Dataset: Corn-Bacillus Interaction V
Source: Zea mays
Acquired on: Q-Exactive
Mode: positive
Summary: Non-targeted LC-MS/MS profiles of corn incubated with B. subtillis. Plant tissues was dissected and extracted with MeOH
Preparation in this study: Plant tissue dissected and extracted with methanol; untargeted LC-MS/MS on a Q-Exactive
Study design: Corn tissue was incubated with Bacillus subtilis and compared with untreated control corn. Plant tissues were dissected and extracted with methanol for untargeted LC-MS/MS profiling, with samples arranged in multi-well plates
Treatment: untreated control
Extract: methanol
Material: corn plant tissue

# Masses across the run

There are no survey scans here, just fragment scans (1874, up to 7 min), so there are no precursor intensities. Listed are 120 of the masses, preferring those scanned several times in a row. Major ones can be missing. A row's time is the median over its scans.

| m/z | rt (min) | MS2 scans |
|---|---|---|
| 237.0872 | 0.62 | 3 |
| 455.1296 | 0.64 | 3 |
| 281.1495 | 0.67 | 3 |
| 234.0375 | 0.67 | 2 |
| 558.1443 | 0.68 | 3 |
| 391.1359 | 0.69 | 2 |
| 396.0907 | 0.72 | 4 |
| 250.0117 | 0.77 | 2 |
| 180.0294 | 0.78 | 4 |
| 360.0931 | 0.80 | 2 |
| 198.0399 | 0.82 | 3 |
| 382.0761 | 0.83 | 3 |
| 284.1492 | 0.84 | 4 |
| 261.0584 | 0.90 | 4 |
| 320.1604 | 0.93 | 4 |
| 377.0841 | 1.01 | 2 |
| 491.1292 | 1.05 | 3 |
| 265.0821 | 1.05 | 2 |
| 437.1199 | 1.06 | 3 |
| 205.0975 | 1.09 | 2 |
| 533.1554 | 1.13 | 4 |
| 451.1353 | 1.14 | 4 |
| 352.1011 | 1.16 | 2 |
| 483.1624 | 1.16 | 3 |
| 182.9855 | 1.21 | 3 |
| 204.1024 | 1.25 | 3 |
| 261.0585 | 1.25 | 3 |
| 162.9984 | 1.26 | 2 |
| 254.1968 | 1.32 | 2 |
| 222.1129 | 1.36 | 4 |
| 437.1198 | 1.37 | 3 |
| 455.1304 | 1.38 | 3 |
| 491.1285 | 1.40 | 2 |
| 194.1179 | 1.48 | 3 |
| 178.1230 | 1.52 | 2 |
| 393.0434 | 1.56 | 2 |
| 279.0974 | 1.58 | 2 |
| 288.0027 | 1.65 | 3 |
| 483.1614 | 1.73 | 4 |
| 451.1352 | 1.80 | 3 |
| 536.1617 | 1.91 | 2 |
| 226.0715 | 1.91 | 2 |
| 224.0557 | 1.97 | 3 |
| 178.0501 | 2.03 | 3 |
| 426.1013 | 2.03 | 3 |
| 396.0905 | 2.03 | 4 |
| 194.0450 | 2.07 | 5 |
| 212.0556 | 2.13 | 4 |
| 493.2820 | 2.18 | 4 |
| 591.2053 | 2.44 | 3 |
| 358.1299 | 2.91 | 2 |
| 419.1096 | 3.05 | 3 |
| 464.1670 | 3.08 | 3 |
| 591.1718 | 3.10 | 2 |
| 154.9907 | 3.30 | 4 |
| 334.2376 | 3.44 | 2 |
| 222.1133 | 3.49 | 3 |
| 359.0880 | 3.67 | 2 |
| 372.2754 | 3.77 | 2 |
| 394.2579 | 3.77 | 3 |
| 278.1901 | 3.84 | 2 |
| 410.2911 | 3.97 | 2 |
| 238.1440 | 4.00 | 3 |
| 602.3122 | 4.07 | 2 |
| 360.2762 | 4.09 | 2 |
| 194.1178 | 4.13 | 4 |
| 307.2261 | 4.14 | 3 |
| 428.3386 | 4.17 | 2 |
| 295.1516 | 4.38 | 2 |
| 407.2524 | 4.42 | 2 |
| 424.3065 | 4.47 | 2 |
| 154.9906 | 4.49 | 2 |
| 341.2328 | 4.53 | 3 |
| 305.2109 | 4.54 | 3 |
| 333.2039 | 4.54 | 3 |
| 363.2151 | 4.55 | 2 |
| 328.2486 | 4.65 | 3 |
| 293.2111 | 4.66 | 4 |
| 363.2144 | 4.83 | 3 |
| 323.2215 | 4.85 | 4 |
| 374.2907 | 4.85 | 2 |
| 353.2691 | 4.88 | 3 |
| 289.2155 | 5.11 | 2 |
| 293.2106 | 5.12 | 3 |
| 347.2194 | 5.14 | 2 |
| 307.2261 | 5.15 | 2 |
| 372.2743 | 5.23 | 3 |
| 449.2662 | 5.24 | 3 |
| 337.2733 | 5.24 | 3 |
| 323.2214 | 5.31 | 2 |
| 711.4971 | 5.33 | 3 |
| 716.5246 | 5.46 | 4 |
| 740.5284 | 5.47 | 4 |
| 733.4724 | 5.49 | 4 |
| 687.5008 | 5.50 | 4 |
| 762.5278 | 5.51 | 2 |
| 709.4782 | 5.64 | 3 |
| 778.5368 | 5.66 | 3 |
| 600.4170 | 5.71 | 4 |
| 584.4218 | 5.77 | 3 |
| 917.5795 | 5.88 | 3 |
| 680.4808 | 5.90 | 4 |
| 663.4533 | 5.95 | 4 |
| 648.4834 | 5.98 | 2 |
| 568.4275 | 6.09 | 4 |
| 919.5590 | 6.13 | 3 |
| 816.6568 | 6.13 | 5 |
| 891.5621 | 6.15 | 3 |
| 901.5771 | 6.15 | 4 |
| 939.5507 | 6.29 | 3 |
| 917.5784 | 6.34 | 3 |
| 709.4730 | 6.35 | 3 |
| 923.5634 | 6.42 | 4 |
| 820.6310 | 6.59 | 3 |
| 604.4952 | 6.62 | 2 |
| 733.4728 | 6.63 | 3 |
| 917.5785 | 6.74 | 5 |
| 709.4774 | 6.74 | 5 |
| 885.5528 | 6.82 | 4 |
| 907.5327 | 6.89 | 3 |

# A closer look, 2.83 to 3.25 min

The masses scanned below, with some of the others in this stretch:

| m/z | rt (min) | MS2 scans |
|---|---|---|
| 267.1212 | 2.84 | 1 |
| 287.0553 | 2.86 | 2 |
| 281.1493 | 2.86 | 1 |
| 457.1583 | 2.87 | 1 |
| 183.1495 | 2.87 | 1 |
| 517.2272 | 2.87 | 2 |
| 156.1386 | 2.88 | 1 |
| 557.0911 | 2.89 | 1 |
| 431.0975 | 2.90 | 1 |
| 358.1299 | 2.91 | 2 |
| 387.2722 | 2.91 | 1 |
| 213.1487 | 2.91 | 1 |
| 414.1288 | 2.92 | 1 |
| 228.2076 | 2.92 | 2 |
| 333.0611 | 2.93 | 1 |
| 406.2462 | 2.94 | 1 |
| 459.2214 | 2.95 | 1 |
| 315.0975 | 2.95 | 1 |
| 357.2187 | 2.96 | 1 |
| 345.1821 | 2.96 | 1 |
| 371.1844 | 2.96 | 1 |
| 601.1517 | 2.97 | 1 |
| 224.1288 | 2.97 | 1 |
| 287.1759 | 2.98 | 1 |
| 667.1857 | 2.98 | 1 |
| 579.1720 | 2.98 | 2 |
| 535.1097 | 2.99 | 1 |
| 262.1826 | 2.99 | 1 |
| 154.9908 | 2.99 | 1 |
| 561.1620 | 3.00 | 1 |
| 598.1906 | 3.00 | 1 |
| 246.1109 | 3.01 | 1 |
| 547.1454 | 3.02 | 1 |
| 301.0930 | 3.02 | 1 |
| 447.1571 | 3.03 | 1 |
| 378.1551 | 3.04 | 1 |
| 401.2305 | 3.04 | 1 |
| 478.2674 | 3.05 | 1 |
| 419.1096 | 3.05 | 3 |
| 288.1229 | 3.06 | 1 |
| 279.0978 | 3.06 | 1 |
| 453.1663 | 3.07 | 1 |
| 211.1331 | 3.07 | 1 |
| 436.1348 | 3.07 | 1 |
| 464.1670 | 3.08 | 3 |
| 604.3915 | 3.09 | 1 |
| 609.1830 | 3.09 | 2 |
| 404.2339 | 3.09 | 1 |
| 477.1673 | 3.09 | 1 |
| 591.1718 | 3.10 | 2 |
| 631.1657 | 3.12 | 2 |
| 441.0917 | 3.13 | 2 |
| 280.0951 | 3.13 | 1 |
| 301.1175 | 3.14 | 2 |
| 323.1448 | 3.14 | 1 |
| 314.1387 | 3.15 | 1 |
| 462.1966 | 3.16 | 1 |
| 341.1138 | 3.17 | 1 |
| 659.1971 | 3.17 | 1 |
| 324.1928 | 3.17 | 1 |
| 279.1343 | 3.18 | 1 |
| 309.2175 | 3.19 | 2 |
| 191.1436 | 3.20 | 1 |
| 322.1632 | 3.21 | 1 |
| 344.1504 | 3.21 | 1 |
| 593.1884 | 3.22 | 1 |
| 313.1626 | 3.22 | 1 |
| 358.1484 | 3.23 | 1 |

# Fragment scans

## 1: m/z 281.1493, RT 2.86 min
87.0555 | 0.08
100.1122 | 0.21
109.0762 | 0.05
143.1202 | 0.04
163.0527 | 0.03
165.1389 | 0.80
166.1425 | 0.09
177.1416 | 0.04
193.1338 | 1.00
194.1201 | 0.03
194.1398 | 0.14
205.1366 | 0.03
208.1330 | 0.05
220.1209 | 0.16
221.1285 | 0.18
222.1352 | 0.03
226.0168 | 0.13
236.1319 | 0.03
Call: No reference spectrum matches. Tentative formulas, best first: C14H21N2O4+, score 0.49. Mass differences fit C2H4O2 to 221.1285. Low-mass fragments fit 165.1389 C10H17N2+, 109.0762 C6H9N2+, 100.1122 C6H14N+, 87.0555 C3H7N2O+.

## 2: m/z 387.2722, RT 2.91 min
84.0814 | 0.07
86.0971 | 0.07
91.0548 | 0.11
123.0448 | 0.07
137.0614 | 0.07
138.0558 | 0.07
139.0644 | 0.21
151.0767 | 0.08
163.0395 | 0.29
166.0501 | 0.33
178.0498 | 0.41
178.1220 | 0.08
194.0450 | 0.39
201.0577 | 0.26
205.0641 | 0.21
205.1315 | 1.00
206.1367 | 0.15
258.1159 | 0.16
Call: Tentative composition C20H36N4NaO2+. A better scan would help confirm this. Confidence 0.75.
Peak formulas, by exact mass: 84.0814: C5H10N+ | 86.0971: C5H12N+ | 91.0548: C7H7+ | 123.0448: C7H7O2+ | 138.0558: C7H8NO2+ | 178.1220: C11H16NO+ | 205.1315: C10H18N2NaO+

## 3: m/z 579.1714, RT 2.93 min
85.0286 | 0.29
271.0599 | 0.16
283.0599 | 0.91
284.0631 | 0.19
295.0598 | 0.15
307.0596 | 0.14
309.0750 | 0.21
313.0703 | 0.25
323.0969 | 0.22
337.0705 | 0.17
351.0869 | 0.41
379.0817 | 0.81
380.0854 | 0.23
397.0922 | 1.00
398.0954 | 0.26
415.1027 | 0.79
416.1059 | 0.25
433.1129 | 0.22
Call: [M+H]+ of C27H30O14; probably isovitexin 2''-O-rhamnoside, CC1OC(OC2C(c3c(O)cc4oc(-c5ccc(O)cc5)cc(=O)c4c3O)OC(CO)C(O)C2O)C(O)C(O)C1O or a near isomer. Confidence 0.70.
Peak formulas, by exact mass: 85.0286: C4H5O2+ | 271.0599: C15H11O5+ | 283.0599: C16H11O5+ | 295.0598: C17H11O5+ | 307.0596: C18H11O5+ | 309.0750: C18H13O5+ | 313.0703: C17H13O6+ | 323.0969: C12H19O10+ | 337.0705: C19H13O6+ | 351.0869: C20H15O6+ | 397.0922: C21H17O8+ | 415.1027: C21H19O9+ | 433.1129: C21H21O10+

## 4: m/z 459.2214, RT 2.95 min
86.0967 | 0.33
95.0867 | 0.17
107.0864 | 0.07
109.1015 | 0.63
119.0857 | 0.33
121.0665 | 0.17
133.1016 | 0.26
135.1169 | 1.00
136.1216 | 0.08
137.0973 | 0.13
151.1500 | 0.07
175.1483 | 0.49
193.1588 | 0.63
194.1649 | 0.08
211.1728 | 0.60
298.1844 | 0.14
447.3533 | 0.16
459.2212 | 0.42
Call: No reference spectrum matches. Formula: undetermined. Mass differences fit C12H20O10 to 135.1169. Low-mass fragments fit 135.1169 C10H15+, 133.1016 C10H13+, 119.0857 C9H11+, 109.1015 C8H13+, 107.0864 C8H11+, 86.0967 C5H12N+. Possible markers: 86.0967 (leucine or isoleucine immonium).

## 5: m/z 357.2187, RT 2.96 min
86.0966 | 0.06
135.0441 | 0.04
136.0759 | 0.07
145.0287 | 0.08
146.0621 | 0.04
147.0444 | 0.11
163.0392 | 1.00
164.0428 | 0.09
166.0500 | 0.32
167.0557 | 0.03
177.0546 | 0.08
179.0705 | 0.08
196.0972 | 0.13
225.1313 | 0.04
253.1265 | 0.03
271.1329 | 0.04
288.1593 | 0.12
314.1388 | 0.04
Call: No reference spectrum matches. Tentative formulas, best first: C21H29N2O3+, score 0.12. Low-mass fragments fit 86.0966 C5H12N+.

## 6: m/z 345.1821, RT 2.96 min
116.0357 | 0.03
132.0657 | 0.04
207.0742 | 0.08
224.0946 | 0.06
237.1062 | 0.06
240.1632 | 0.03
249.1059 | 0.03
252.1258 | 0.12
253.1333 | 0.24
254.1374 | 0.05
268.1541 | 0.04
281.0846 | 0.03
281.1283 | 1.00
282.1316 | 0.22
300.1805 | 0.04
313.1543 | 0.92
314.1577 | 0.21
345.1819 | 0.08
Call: Likely formula C19H24N2O4 ([M+H]+, ion C19H25N2O4+). Confidence 0.86.
Peak formulas, by exact mass: 132.0657: C5H10NO3+ | 252.1258: C16H16N2O+• | 253.1333: C16H17N2O+ (loss of C3H8O3) | 268.1541: C14H22NO4+ (loss of C5H3N) | 281.1283: C17H17N2O2+ | 313.1543: C18H21N2O3+ (loss of CH4O) | 345.1819: precursor

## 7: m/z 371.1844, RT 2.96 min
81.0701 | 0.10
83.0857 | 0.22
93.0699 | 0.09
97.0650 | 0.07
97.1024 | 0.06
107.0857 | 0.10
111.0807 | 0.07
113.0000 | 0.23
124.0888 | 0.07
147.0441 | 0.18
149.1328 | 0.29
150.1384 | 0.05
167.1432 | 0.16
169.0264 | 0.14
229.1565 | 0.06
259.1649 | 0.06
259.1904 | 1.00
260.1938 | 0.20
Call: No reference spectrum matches. Formula: undetermined. Low-mass fragments fit 149.1328 C11H17+, 107.0857 C8H11+, 93.0699 C7H9+, 83.0857 C6H11+, 81.0701 C6H9+.

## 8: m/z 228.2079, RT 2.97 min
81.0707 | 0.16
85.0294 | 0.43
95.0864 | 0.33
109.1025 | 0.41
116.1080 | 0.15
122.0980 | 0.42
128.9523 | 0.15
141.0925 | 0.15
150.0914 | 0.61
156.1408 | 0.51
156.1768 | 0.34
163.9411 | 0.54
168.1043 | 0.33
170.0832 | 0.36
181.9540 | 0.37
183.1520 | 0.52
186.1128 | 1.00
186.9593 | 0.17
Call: Tentative composition C12H26N3O+. A better scan would help confirm this.

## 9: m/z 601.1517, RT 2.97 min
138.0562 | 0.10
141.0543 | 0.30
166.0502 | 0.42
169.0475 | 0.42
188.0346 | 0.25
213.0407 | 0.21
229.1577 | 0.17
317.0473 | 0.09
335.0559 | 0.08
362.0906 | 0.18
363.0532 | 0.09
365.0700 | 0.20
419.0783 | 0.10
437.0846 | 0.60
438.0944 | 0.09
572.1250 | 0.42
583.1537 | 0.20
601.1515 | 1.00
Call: Comes out with scan 3, and the two masses fit one molecule, C27H30O14, as [M+H]+ there and [M+Na]+ here. From this scan alone: [M+Na]+ of C27H30O14; a weak lead is Vitexin-2''-O-rhamnoside, CC1OC(OC2C(c3c(O)cc(O)c4c(=O)cc(-c5ccc(O)cc5)oc34)OC(CO)C(O)C2O)C(O)C(O)C1O or something close to it. Confidence 0.63.
Chance of each structure for C27H30O14 [M+Na]+: 0.14 Vitexin-2''-O-rhamnoside, CC1OC(OC2C(c3c(O)cc(O)c4c(=O)cc(-c5ccc(O)cc5)oc34)OC(CO)C(O)C2O)C(O)C(O)C1O | 0.05 isovitexin 2''-O-rhamnoside, CC1OC(OC2C(c3c(O)cc4oc(-c5ccc(O)cc5)cc(=O)c4c3O)OC(CO)C(O)C2O)C(O)C(O)C1O | 0.81 other
Peak formulas, by exact mass: 141.0543: C7H9O3+ | 169.0475: C6H10NaO4+ | 213.0407: C9H9O6+ | 317.0473: C10H14NaO10+ | 335.0559: C19H11O6+ | 363.0532: C11H16NaO12+ | 419.0783: C14H20NaO13+ | 437.0846: C21H18NaO9+ | 438.0944: C21H19NaO9+• | 601.1515: precursor

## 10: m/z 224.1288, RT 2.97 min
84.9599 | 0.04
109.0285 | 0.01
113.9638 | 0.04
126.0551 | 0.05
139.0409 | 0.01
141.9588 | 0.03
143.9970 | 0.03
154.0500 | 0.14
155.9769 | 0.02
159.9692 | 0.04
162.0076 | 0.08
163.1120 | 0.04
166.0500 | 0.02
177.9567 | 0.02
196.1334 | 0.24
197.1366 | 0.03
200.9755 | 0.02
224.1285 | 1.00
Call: Tentative composition C12H18NO3+. Confidence 0.59.
Peak formulas, by exact mass: 109.0285: C6H5O2+ | 126.0551: C6H8NO2+ (loss of C6H10O) | 154.0500: C7H8NO3+ (loss of C5H10) | 163.1120: C11H15O+ (loss of CH3NO2) | 166.0500: C8H8NO3+ (loss of C4H10) | 196.1334: C11H18NO2+ (loss of CO) | 224.1285: precursor

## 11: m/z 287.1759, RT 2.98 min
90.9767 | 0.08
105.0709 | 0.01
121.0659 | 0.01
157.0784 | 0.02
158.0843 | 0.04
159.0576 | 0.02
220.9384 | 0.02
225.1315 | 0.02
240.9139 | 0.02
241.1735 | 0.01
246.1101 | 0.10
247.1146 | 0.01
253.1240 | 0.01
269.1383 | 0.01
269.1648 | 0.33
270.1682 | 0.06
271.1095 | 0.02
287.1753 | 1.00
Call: Tentative composition C17H23N2O2+. Confidence 0.51.
Peak formulas, by exact mass: 121.0659: C8H9O+ | 158.0843: C10H10N2+• | 269.1648: C17H21N2O+ (loss of H2O) | 287.1753: precursor

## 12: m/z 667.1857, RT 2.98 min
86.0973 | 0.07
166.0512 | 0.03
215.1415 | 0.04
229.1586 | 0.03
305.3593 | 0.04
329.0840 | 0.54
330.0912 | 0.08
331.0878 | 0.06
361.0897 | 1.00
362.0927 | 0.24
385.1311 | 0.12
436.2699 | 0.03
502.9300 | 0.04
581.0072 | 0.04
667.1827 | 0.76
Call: Likely formula C28H36O17 ([M+Na]+, ion C28H36NaO17+). Confidence 0.75. Class: Carboxylic acids and derivatives.
Peak formulas, by exact mass: 329.0840: C12H18NaO9+ | 385.1311: C12H26NaO12+ | 667.1827: precursor

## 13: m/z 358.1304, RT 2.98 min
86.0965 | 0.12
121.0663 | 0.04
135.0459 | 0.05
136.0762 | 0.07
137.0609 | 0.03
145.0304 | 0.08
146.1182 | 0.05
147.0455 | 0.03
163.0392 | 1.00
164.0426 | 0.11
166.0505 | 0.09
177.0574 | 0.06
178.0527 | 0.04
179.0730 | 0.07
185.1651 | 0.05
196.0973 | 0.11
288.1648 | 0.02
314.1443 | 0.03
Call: Tentative composition C19H20NO6+. A better scan would help confirm this. Confidence 0.90.
Chance of each structure for C19H19NO6 [M+H]+: 0.13 O=C(O)COc1ccc(CCNC(=O)C=Cc2ccc(O)c(O)c2)cc1 | 0.87 other
Peak formulas, by exact mass: 86.0965: C5H12N+ | 136.0762: C8H10NO+ | 163.0392: C9H7O3+ | 166.0505: C8H8NO3+ | 196.0973: C10H14NO3+

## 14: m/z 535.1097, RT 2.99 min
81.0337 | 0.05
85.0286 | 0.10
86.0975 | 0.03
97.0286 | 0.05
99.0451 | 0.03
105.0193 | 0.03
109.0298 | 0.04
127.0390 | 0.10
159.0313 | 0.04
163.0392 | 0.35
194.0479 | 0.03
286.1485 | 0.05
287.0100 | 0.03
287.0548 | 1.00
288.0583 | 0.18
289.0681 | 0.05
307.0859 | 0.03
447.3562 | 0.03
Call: [M+H]+ of C24H22O14; a weak lead is UNII-Y21Y84KXUM, O=C(O)CC(=O)OCC1OC(Oc2c(-c3ccc(O)cc3)oc3cc(O)cc(O)c3c2=O)C(O)C(O)C1O or something close to it. Confidence 0.66. Class: Flavonoids.
Peak formulas, by exact mass: 81.0337: C5H5O+ | 85.0286: C4H5O2+ | 97.0286: C5H5O2+ | 127.0390: C6H7O3+ | 163.0392: C9H7O3+ | 287.0548: C15H11O6+

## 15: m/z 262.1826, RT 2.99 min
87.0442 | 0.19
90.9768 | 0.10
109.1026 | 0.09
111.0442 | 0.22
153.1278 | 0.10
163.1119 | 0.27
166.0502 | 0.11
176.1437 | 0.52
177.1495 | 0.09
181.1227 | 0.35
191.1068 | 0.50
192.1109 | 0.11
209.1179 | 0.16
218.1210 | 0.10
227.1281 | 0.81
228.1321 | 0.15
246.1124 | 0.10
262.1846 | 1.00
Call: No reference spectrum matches. Formula: undetermined. Low-mass fragments fit 87.0442 C4H7O2+.

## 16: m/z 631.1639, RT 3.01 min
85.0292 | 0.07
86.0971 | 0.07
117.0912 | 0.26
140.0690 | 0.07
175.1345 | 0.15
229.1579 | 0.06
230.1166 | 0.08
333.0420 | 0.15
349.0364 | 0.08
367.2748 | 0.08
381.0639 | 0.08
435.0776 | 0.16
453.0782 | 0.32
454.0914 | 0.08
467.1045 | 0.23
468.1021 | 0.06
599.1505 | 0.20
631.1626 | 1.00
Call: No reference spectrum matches. Formula: undetermined. Low-mass fragments fit 86.0971 C5H12N+, 85.0292 C4H5O2+. Possible markers: 86.0971 (leucine or isoleucine immonium).

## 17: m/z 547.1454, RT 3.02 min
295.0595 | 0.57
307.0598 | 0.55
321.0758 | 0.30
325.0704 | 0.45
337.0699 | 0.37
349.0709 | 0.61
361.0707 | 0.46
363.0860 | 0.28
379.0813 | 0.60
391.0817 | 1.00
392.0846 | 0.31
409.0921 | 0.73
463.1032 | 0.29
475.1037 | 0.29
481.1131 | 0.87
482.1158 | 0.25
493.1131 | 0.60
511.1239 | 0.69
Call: The ion is C26H27O13+. Confidence 1.00. Class: Flavonoids.
Peak formulas, by exact mass: 295.0595: C17H11O5+ | 307.0598: C18H11O5+ | 321.0758: C19H13O5+ | 325.0704: C18H13O6+ | 337.0699: C19H13O6+ | 349.0709: C20H13O6+ | 363.0860: C21H15O6+ | 379.0813: C21H15O7+ | 409.0921: C22H17O8+ | 463.1032: C25H19O9+ | 475.1037: C26H19O9+ | 481.1131: C25H21O10+ | 493.1131: C26H21O10+ (loss of 3 H2O) | 511.1239: C26H23O11+ (loss of 2 H2O)

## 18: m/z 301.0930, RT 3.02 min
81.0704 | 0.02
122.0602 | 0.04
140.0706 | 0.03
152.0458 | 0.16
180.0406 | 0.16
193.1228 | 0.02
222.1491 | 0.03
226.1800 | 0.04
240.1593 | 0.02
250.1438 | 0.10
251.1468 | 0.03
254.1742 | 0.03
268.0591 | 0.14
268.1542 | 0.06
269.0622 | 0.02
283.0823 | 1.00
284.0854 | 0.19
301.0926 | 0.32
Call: Tentative composition C14H13N4O4+. Confidence 0.67.
Peak formulas, by exact mass: 122.0602: C7H8NO+ | 152.0458: C6H6N3O2+ | 180.0406: C7H6N3O3+ | 268.0591: C13H8N4O3+• | 283.0823: C14H11N4O3+ (loss of H2O) | 301.0926: precursor

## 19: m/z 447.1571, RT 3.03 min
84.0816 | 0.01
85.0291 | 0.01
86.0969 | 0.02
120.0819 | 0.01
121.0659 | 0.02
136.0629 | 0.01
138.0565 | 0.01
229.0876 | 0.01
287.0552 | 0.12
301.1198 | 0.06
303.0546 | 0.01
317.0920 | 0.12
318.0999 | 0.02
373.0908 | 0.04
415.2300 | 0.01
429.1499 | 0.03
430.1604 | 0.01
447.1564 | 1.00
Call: Likely formula C20H28N2O6S ([M+Na]+, ion C20H28N2NaO6S+). A better scan would help confirm this. Confidence 0.71.
Peak formulas, by exact mass: 84.0816: C5H10N+ | 85.0291: C4H5O2+ | 86.0969: C5H12N+ | 120.0819: C8H10N+ | 121.0659: C8H9O+ | 287.0552: C10H16NaO6S+ | 303.0546: C13H14NNaO4S+• | 447.1564: precursor

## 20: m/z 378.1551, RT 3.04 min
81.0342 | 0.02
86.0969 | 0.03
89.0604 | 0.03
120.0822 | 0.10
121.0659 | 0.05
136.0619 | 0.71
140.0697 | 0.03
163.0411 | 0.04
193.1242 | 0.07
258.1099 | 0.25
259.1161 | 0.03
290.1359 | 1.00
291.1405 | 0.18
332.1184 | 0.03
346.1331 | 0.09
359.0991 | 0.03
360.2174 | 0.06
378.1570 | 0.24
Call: Tentative composition C19H24NO7+.

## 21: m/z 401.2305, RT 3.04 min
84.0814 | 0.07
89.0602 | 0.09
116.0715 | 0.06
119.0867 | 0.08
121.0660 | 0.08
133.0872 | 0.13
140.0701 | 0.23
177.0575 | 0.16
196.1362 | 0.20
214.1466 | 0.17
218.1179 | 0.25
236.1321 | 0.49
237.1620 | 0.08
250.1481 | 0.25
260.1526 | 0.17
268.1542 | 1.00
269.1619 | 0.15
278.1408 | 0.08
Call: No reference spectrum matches. Formula: undetermined. Low-mass fragments fit 116.0715 C5H10NO2+, 89.0602 C4H9O2+, 84.0814 C5H10N+.

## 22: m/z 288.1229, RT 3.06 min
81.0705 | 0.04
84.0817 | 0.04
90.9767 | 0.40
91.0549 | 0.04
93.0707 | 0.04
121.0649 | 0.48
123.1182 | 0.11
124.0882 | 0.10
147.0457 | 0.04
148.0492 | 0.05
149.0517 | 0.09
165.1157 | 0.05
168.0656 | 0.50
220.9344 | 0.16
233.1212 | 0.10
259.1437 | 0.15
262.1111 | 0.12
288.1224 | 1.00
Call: Likely formula C16H17NO4 ([M+H]+, ion C16H18NO4+).

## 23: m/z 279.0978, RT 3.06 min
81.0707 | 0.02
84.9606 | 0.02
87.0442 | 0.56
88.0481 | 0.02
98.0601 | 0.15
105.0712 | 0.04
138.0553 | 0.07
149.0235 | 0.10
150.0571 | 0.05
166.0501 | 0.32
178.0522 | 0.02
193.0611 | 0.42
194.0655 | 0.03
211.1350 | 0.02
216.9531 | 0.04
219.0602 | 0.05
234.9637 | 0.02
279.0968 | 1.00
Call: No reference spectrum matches. Tentative formulas, best first: C13H15N2O5+, score 0.71. The first would be C13H14N2O5 as [M+H]+. If C13H15N2O5+: fragments: 193.0611 C9H9N2O3+, 166.0501 C8H8NO3+, 149.0235 C8H5O3+, 138.0553 C7H8NO2+, 98.0601 C5H8NO+, 87.0442 C4H7O2+.

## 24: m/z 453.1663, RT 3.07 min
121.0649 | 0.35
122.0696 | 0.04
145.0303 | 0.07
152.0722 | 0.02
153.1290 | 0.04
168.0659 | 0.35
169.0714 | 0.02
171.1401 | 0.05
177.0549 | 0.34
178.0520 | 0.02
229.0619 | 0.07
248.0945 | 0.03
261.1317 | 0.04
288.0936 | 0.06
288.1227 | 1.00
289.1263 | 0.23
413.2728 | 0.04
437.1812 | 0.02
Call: Tentative composition C19H30N2NaO7S+. Another ion of the same compound would help confirm this. Confidence 0.61.
Peak formulas, by exact mass: 121.0649: C8H9O+ | 145.0303: C4H10NaO2S+ | 168.0659: C8H10NO3+ | 177.0549: C10H9O3+

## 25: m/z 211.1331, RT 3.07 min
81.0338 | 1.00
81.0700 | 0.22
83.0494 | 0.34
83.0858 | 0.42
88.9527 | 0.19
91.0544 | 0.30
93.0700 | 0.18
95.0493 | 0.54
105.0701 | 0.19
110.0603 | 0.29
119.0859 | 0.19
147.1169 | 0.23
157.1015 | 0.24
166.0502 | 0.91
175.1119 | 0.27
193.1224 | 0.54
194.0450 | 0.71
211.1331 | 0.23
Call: Tentatively 2-furan-octanoic acid, O=C(O)CCCCCCCc1ccco1 (C12H18O3, [M+H]+). Confidence 0.52.
Chance of each structure for C12H18O3 [M+H]+: 0.52 2-furan-octanoic acid, O=C(O)CCCCCCCc1ccco1 | 0.48 other
Peak formulas, by exact mass: 81.0338: C5H5O+ | 81.0700: C6H9+ | 83.0494: C5H7O+ | 83.0858: C6H11+ | 91.0544: C7H7+ | 93.0700: C7H9+ | 95.0493: C6H7O+ | 105.0701: C8H9+ | 119.0859: C9H11+ (loss of C3H8O3) | 147.1169: C11H15+ (loss of CH2O2 + H2O) | 157.1015: C12H13+ (loss of 3 H2O) | 175.1119: C12H15O+ (loss of 2 H2O) | 193.1224: C12H17O2+ (loss of H2O) | 211.1331: precursor

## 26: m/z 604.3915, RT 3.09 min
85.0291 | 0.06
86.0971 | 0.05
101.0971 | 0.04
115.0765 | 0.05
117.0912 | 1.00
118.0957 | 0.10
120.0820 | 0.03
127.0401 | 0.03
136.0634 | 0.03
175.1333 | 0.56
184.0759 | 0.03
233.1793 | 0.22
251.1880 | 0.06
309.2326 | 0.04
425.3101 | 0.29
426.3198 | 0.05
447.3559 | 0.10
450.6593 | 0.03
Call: Likely formula C27H54O13 ([M+NH4]+, ion C27H58NO13+). Confidence 0.80.
Chance of each structure for C27H54O13 [M+NH4]+: 0.14 CC(O)COC(C)COC(C)COC(C)COC(C)COC(C)COC(C)COC1OC(CO)C(O)C(O)C1O (in silico) | 0.04 CC(CO)OCC(C)OCC(C)OCC(C)OCC(C)OCC(C)OCC(C)OC1OC(CO)C(O)C(O)C1O (in silico) | 0.82 other
Peak formulas, by exact mass: 85.0291: C4H5O2+ | 115.0765: C6H11O2+ | 117.0912: C6H13O2+ | 175.1333: C9H19O3+ | 425.3101: C21H45O8+ | 426.3198: C24H44NO5+

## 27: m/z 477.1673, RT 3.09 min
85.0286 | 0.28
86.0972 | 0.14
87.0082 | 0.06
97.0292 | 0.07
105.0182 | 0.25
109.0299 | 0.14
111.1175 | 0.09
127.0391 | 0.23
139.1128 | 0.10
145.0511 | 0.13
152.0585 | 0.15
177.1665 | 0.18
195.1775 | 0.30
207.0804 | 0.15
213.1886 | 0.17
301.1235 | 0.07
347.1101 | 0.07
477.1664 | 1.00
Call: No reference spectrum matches. Formula: undetermined. Low-mass fragments fit 139.1128 C9H15O+, 111.1175 C8H15+, 105.0182 C3H5O4+, 97.0292 C5H5O2+, 87.0082 C3H3O3+, 86.0972 C5H12N+, 85.0286 C4H5O2+. Possible markers: 86.0972 (leucine or isoleucine immonium).

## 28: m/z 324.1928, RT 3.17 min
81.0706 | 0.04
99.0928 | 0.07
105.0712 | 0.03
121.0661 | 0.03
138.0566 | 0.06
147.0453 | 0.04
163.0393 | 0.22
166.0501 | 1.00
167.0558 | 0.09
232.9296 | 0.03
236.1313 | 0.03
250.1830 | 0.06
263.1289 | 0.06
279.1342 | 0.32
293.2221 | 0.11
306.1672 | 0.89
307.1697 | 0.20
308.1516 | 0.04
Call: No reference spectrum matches. Formula: undetermined. Mass differences fit C2H7N to 279.1342. Low-mass fragments fit 99.0928 C5H11N2+.

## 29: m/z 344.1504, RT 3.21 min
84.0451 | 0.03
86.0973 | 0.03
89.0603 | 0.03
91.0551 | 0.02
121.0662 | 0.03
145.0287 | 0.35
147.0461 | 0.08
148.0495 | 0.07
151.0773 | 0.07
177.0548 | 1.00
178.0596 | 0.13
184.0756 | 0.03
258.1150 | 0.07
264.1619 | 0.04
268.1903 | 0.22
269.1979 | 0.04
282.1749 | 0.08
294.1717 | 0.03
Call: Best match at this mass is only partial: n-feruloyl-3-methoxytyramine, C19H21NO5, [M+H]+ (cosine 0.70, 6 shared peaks). Formula: undetermined.

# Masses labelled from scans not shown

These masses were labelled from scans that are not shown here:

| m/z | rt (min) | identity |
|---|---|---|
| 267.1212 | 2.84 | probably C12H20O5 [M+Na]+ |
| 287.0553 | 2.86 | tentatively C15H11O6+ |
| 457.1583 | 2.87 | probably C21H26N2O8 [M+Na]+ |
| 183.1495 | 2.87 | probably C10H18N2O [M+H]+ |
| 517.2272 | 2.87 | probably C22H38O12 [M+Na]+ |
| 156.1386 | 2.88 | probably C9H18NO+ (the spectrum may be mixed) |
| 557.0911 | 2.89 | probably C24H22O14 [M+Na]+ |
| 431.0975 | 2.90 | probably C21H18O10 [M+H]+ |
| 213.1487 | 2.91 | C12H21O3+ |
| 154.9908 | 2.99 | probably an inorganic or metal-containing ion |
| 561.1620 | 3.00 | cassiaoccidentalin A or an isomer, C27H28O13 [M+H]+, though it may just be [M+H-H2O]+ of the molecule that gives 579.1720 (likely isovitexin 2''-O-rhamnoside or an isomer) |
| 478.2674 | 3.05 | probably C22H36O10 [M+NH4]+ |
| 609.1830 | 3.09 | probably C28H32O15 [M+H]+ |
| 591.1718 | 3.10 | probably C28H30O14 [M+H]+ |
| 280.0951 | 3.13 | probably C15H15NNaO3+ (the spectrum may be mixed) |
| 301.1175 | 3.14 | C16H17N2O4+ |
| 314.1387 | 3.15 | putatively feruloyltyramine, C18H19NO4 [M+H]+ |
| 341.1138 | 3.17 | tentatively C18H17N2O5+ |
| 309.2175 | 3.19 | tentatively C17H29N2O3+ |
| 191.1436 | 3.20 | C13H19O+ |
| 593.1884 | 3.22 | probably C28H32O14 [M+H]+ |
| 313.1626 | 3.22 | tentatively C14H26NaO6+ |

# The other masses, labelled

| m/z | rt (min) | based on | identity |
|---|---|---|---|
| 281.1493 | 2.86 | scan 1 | no label |
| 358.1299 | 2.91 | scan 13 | tentatively C19H20NO6+ |
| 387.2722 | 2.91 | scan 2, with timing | probably [2M+Na]+ of the molecule that gives 183.1495 (C10H18N2O) |
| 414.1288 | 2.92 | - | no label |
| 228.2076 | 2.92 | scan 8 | tentatively C12H26N3O+ |
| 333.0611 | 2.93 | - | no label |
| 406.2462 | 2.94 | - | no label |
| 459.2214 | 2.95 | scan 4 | no label |
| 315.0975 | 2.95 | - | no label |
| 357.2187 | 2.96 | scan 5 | no label |
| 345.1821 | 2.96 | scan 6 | probably C19H24N2O4 [M+H]+ |
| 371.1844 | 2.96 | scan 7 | no label |
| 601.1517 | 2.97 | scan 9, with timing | tentatively Vitexin-2''-O-rhamnoside or an isomer, C27H30O14 [M+Na]+, though it may just be [M+Na]+ of the molecule that gives 579.1720 (likely isovitexin 2''-O-rhamnoside or an isomer) |
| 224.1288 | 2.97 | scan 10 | tentatively C12H18NO3+ |
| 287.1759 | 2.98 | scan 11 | tentatively C17H23N2O2+ |
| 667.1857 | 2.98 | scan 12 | probably C28H36O17 [M+Na]+ |
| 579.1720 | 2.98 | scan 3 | likely isovitexin 2''-O-rhamnoside or an isomer, C27H30O14 [M+H]+ |
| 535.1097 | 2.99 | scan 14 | tentatively UNII-Y21Y84KXUM or an isomer, C24H22O14 [M+H]+ |
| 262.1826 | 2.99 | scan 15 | no label |
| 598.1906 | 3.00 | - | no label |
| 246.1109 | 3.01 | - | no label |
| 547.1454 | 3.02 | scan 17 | C26H27O13+ |
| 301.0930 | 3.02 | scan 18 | tentatively C14H13N4O4+ |
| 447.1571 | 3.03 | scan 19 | probably C20H28N2O6S [M+Na]+ |
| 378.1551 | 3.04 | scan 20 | tentatively C19H24NO7+ |
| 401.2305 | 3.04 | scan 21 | no label |
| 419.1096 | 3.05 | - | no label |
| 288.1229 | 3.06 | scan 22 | probably C16H17NO4 [M+H]+ |
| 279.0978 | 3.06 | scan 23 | no label |
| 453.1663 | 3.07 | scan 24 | tentatively C19H30N2NaO7S+ |
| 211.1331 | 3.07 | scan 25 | tentatively 2-furan-octanoic acid, C12H18O3 [M+H]+ |
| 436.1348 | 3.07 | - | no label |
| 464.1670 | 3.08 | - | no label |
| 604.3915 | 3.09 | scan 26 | probably C27H54O13 [M+NH4]+ |
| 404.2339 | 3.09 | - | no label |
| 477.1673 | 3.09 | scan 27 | no label |
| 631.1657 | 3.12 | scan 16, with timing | probably [M+Na]+ of the molecule that gives 609.1830 (C28H32O15) |
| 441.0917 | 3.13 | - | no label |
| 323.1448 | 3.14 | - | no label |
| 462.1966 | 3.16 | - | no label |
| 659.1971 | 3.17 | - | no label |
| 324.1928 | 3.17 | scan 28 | no label |
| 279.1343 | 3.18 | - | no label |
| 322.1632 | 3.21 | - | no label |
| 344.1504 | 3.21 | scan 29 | no label |
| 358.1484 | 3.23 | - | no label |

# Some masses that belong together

- At 2.87 min, 2 masses probably come from one molecule, C10H18N2O: 183.1495 [M+H]+ and 387.2722 [2M+Na]+.
- At 3.09 min, 2 masses probably come from one molecule, C28H32O15: 609.1830 [M+H]+ and 631.1657 [M+Na]+.